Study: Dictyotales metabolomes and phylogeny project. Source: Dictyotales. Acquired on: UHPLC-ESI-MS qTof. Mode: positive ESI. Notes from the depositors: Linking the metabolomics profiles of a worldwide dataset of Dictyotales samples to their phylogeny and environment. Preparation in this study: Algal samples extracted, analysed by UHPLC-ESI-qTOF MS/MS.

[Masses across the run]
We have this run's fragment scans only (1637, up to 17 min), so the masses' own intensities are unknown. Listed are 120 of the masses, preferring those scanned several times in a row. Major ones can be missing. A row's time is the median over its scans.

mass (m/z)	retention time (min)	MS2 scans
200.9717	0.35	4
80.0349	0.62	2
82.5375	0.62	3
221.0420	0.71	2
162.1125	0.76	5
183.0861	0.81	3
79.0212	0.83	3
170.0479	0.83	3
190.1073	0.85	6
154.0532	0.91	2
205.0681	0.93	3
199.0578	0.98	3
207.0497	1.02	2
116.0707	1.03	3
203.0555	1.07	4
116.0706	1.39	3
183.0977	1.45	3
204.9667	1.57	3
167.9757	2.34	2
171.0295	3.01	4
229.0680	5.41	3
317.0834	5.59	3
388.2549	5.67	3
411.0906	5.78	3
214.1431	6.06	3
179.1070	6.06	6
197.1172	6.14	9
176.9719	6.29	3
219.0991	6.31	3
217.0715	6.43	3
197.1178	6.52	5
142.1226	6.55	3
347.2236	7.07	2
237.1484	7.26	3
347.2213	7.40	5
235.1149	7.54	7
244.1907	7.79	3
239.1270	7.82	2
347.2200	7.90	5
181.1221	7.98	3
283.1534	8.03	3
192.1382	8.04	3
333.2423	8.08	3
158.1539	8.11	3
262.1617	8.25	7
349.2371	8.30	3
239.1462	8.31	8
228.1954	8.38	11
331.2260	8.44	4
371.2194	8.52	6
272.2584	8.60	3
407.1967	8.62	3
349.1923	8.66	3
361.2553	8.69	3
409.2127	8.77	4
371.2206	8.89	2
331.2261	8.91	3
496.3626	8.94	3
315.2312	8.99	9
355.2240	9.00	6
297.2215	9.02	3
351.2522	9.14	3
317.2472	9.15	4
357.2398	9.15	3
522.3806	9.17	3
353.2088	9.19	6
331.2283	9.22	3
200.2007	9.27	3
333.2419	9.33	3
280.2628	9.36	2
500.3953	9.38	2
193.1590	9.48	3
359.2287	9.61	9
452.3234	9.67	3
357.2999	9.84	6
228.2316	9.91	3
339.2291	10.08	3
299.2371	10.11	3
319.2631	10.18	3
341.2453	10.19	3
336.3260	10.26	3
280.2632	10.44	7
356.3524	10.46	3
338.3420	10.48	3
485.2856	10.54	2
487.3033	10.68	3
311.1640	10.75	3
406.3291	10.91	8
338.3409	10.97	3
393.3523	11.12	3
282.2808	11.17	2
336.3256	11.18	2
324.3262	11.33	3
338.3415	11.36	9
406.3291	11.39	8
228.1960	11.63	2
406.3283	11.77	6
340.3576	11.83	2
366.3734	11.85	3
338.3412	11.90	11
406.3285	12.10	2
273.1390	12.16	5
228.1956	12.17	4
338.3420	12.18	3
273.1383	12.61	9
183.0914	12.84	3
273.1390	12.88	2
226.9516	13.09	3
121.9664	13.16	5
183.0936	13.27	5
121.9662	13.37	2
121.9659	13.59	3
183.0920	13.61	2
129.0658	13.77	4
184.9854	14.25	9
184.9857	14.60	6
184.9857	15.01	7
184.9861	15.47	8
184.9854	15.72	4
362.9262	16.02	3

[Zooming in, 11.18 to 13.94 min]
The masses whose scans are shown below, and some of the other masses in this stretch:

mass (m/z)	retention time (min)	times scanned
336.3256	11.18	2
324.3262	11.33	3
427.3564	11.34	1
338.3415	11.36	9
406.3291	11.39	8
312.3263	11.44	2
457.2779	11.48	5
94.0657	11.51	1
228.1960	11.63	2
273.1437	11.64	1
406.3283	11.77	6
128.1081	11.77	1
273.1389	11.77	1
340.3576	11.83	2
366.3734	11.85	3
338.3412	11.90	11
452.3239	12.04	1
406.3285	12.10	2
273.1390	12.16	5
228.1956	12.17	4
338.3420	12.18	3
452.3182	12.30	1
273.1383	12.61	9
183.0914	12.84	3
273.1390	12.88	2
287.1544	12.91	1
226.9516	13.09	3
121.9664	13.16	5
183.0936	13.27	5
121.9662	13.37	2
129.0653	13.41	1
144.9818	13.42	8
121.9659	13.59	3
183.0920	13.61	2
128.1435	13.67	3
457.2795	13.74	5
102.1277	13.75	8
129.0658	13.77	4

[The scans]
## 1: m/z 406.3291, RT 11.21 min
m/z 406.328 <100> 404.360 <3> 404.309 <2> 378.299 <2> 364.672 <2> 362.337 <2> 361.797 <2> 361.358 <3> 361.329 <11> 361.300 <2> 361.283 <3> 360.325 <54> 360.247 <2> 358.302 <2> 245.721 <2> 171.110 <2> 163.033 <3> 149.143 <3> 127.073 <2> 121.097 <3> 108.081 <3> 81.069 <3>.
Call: Precursor loses CH2O2 to 360.325. Candidate ion formulas, none certain: C25H44NO3+ 0.58. The first would be C25H43NO3 as [M+H]+. Under C25H44NO3+: fragments: 360.325 C24H42NO+, 108.081 C7H10N+, 81.069 C6H9+.

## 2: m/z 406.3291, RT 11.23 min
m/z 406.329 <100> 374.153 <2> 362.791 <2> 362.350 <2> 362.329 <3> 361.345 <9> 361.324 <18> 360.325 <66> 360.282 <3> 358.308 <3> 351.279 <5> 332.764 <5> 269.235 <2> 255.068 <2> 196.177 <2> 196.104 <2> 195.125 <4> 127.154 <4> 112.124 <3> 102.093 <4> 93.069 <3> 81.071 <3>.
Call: Precursor loses CH2O2 to 360.325. Candidate ion formulas, none certain: C25H44NO3+ 0.43.

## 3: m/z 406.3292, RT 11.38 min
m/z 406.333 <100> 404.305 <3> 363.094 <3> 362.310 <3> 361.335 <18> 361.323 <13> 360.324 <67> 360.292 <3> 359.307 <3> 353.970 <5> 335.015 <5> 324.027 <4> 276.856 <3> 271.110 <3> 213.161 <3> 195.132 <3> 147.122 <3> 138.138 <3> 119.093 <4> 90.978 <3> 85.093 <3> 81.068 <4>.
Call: Composition C25H44NO3+; not identified further. A better scan would help confirm this.
Peak assignments:
360.324 C24H42NO+ (CH2O2 lost)
361.335 C24H43NO+•
406.333 precursor

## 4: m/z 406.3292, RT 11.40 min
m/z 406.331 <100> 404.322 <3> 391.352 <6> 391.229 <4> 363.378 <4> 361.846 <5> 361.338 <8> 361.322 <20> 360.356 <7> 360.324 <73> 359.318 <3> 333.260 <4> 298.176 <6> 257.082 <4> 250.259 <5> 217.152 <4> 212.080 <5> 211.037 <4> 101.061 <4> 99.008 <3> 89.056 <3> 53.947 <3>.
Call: Composition C25H44NO3+; not identified further. A better scan would help confirm this.

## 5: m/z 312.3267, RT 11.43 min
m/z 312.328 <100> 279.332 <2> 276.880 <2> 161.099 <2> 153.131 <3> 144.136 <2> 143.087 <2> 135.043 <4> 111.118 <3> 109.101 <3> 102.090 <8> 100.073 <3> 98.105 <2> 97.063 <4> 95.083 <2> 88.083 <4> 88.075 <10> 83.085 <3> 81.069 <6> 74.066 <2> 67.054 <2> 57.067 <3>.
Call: C20H42NO+; most likely C20H41NO as [M+H]+. No structure assigned.

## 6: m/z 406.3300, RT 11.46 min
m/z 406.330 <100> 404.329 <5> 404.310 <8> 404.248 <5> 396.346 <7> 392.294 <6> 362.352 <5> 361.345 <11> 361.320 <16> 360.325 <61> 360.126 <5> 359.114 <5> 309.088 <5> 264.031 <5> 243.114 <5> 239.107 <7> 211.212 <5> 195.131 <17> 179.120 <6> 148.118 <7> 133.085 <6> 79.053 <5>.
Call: Best ion formula, uncertain: C25H44NO3+.

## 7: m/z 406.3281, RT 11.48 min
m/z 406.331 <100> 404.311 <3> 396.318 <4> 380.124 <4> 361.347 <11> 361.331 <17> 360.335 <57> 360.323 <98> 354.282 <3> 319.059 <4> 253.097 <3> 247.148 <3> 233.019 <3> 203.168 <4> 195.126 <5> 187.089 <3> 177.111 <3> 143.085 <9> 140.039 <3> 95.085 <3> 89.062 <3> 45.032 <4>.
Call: Best ion formula, uncertain: C23H45NNaO3+.
Peak assignments:
143.085 C11H11+
360.323 C22H43NNaO+ (CH2O2 lost)
406.331 precursor

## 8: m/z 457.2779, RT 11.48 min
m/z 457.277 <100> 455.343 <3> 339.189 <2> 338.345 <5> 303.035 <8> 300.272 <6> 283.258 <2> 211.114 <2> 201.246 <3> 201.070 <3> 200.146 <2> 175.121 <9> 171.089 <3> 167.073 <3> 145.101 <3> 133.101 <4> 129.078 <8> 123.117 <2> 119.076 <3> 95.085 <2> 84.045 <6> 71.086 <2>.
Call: Fragments with one fitting formula: 145.101 C11H13+, 133.101 C10H13+, 123.117 C9H15+, 95.085 C7H11+, 71.086 C5H11+.

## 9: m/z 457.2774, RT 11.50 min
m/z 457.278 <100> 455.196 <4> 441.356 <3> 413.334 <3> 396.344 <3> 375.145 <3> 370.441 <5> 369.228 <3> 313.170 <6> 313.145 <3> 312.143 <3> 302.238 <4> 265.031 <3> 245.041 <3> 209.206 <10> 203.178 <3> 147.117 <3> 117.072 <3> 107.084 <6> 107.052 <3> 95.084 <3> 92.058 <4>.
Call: Fragments with one fitting formula: 147.117 C11H15+.

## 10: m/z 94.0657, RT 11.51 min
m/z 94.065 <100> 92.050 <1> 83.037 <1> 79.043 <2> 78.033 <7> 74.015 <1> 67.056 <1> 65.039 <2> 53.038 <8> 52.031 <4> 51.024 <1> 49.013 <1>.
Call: Fragments with one fitting formula: 92.050 C6H6N+, 65.039 C5H5+, 53.038 C4H5+.

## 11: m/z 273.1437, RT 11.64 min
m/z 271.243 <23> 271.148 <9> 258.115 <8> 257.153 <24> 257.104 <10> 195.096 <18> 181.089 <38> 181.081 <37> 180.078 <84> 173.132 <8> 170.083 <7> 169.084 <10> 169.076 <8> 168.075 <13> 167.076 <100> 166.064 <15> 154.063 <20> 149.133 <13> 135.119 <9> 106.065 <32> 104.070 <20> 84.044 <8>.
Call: Precursor loses C6H6 to 195.096. Fragments with one fitting formula: 106.065 C7H8N+, 104.070 C4H10NO2+, 84.044 C4H6NO+.

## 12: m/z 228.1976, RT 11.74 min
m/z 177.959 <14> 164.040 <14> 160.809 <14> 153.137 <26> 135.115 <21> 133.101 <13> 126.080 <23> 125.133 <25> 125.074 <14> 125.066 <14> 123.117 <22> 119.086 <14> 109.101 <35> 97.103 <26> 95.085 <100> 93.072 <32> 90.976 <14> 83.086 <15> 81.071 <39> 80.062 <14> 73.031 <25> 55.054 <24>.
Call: Fragments with one fitting formula: 123.117 C9H15+, 109.101 C8H13+, 83.086 C6H11+, 81.071 C6H9+.

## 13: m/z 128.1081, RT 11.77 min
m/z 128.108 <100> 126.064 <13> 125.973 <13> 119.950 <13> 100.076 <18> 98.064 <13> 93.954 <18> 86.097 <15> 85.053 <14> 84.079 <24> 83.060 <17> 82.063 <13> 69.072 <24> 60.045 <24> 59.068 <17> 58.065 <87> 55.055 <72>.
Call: Precursor loses C2H4 to 100.076, C2H2O to 86.097, C5H8 to 60.045. Fragments with one fitting formula: 100.076 C5H10NO+, 86.097 C5H12N+, 60.045 C2H6NO+, 58.065 C3H8N+, 55.055 C4H7+.

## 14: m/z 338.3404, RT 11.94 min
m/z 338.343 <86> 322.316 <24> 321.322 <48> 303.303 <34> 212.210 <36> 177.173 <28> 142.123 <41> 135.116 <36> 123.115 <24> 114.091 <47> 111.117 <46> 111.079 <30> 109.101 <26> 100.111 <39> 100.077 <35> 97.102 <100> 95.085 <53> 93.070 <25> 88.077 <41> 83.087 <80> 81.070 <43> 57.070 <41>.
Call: Composition C22H44NO+; not identified further.
Peak assignments:
57.070 C4H9+
81.070 C6H9+
93.070 C7H9+
95.085 C7H11+
97.102 C7H13+
100.077 C5H10NO+
100.111 C6H14N+
109.101 C8H13+
111.117 C8H15+
114.091 C6H12NO+
135.116 C10H15+
142.123 C8H16NO+
303.303 C22H39+ (H2O + NH3 lost)
338.343 precursor

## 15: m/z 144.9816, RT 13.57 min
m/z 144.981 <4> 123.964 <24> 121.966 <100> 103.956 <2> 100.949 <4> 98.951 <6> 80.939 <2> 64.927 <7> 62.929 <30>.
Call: Reads as inorganic or metal-containing ion.

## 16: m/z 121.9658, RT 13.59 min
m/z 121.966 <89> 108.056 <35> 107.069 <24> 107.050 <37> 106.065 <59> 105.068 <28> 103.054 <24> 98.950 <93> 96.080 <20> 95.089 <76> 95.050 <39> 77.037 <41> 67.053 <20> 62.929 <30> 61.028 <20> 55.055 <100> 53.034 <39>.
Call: Not annotated.

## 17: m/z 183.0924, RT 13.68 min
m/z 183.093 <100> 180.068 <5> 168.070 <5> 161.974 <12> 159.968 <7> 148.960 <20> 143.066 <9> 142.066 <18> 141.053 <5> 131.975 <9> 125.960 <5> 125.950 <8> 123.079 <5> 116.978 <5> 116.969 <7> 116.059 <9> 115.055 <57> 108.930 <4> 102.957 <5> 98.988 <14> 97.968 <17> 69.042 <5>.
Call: Best ion formula, uncertain: C12H11N2+. A better scan would help confirm this.

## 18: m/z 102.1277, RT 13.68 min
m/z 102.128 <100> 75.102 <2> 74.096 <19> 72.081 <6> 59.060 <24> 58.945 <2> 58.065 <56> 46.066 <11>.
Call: Likely Triethylamine, CCN(CC)CC (C6H15N, [M+H]+). Class: Organonitrogen compounds.
Candidates for C6H15N [M+H]+, with the chance of each:
Triethylamine, CCN(CC)CC (0.82)
something else (0.18)
Peak assignments:
46.066 C2H8N+ (C4H8 lost)
58.065 C3H8N+ (C3H8 lost)
72.081 C4H10N+ (C2H6 lost)
74.096 C4H12N+ (C2H4 lost)
102.128 precursor

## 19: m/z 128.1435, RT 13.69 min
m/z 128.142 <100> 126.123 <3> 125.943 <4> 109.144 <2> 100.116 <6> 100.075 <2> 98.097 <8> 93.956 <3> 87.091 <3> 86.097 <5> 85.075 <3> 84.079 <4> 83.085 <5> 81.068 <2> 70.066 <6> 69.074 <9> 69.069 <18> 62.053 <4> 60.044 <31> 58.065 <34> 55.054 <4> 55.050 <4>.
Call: Composition C8H18N+; not identified further. A better scan would help confirm this.

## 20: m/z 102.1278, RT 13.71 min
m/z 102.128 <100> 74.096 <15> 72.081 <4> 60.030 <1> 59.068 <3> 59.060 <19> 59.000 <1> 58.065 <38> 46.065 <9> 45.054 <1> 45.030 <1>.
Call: Likely Triethylamine, CCN(CC)CC (C6H15N, [M+H]+). Class: Organonitrogen compounds.
Candidates for C6H15N [M+H]+, with the chance of each:
Triethylamine, CCN(CC)CC (0.82)
something else (0.18)
Peak assignments:
46.065 C2H8N+ (C4H8 lost)
58.065 C3H8N+ (C3H8 lost)
72.081 C4H10N+ (C2H6 lost)
74.096 C4H12N+ (C2H4 lost)
102.128 precursor

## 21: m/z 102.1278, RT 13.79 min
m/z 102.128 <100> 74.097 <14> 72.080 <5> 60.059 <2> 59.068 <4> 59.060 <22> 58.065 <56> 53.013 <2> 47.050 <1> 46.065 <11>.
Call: Likely Triethylamine, CCN(CC)CC (C6H15N, [M+H]+).
Candidates for C6H15N [M+H]+, with the chance of each:
Triethylamine, CCN(CC)CC (0.82)
something else (0.18)
Peak assignments:
46.065 C2H8N+ (C4H8 lost)
58.065 C3H8N+ (C3H8 lost)
72.080 C4H10N+ (C2H6 lost)
74.097 C4H12N+ (C2H4 lost)
102.128 precursor

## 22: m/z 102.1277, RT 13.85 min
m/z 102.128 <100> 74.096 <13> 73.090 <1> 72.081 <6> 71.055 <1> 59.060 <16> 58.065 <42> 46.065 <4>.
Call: Likely Triethylamine, CCN(CC)CC (C6H15N, [M+H]+).
Candidates for C6H15N [M+H]+, with the chance of each:
Triethylamine, CCN(CC)CC (0.82)
something else (0.18)
Peak assignments:
46.065 C2H8N+ (C4H8 lost)
58.065 C3H8N+ (C3H8 lost)
72.081 C4H10N+ (C2H6 lost)
74.096 C4H12N+ (C2H4 lost)
102.128 precursor

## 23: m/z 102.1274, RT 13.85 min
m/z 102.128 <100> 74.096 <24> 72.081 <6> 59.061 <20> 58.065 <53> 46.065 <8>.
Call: Likely Triethylamine, CCN(CC)CC (C6H15N, [M+H]+). Class: Organonitrogen compounds.
Candidates for C6H15N [M+H]+, with the chance of each:
Triethylamine, CCN(CC)CC (0.82)
something else (0.18)
Peak assignments:
46.065 C2H8N+ (C4H8 lost)
58.065 C3H8N+ (C3H8 lost)
72.081 C4H10N+ (C2H6 lost)
74.096 C4H12N+ (C2H4 lost)
102.128 precursor

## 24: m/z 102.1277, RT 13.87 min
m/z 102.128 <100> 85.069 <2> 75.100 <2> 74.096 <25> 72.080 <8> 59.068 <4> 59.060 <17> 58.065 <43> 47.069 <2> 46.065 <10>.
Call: Likely Triethylamine, CCN(CC)CC (C6H15N, [M+H]+). Class: Organonitrogen compounds.
Candidates for C6H15N [M+H]+, with the chance of each:
Triethylamine, CCN(CC)CC (0.82)
something else (0.18)
Peak assignments:
46.065 C2H8N+ (C4H8 lost)
58.065 C3H8N+ (C3H8 lost)
72.080 C4H10N+ (C2H6 lost)
74.096 C4H12N+ (C2H4 lost)
102.128 precursor

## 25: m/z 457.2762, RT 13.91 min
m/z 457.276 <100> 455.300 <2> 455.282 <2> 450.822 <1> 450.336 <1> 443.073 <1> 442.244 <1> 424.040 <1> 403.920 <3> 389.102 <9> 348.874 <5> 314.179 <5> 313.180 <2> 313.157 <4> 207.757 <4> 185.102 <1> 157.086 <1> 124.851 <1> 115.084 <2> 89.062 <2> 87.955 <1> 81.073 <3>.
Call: Best ion formula, uncertain: C22H42NaO8+. A better scan would help confirm this.

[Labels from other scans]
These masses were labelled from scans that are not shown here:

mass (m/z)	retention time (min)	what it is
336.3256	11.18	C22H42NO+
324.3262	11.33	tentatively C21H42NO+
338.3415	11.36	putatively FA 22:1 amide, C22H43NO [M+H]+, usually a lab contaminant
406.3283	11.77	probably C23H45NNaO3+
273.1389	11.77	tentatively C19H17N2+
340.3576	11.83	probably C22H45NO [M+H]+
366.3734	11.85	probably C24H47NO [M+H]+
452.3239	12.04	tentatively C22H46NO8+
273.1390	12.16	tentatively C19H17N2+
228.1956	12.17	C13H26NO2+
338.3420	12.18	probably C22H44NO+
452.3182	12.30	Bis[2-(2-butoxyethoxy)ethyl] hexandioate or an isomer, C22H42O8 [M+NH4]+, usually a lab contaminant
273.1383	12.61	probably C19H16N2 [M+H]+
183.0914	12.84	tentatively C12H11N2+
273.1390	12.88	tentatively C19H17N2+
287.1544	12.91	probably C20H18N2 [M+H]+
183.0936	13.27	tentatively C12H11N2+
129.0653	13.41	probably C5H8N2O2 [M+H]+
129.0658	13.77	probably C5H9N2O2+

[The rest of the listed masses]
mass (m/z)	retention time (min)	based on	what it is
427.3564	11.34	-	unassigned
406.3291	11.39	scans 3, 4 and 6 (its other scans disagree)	probably C25H44NO3+
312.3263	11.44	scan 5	probably C20H41NO [M+H]+
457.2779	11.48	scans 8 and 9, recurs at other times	unassigned (perhaps background, or a peak's tail)
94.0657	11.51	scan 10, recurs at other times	unassigned (perhaps background, or a peak's tail)
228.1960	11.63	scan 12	unassigned
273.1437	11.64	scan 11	unassigned
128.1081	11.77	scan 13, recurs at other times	unassigned (perhaps background, or a peak's tail)
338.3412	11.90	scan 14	C22H44NO+
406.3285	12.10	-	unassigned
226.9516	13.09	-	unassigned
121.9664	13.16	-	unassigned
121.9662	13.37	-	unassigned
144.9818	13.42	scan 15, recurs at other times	probably an inorganic or metal-containing ion (perhaps background, or a peak's tail)
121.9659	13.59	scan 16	unassigned
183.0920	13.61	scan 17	tentatively C12H11N2+
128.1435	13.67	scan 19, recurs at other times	probably C8H18N+ (perhaps background, or a peak's tail)
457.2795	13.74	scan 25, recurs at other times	tentatively C22H42NaO8+ (perhaps background, or a peak's tail)
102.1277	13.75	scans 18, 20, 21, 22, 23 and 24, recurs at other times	likely Triethylamine, C6H15N [M+H]+, usually a lab contaminant (perhaps background, or a peak's tail)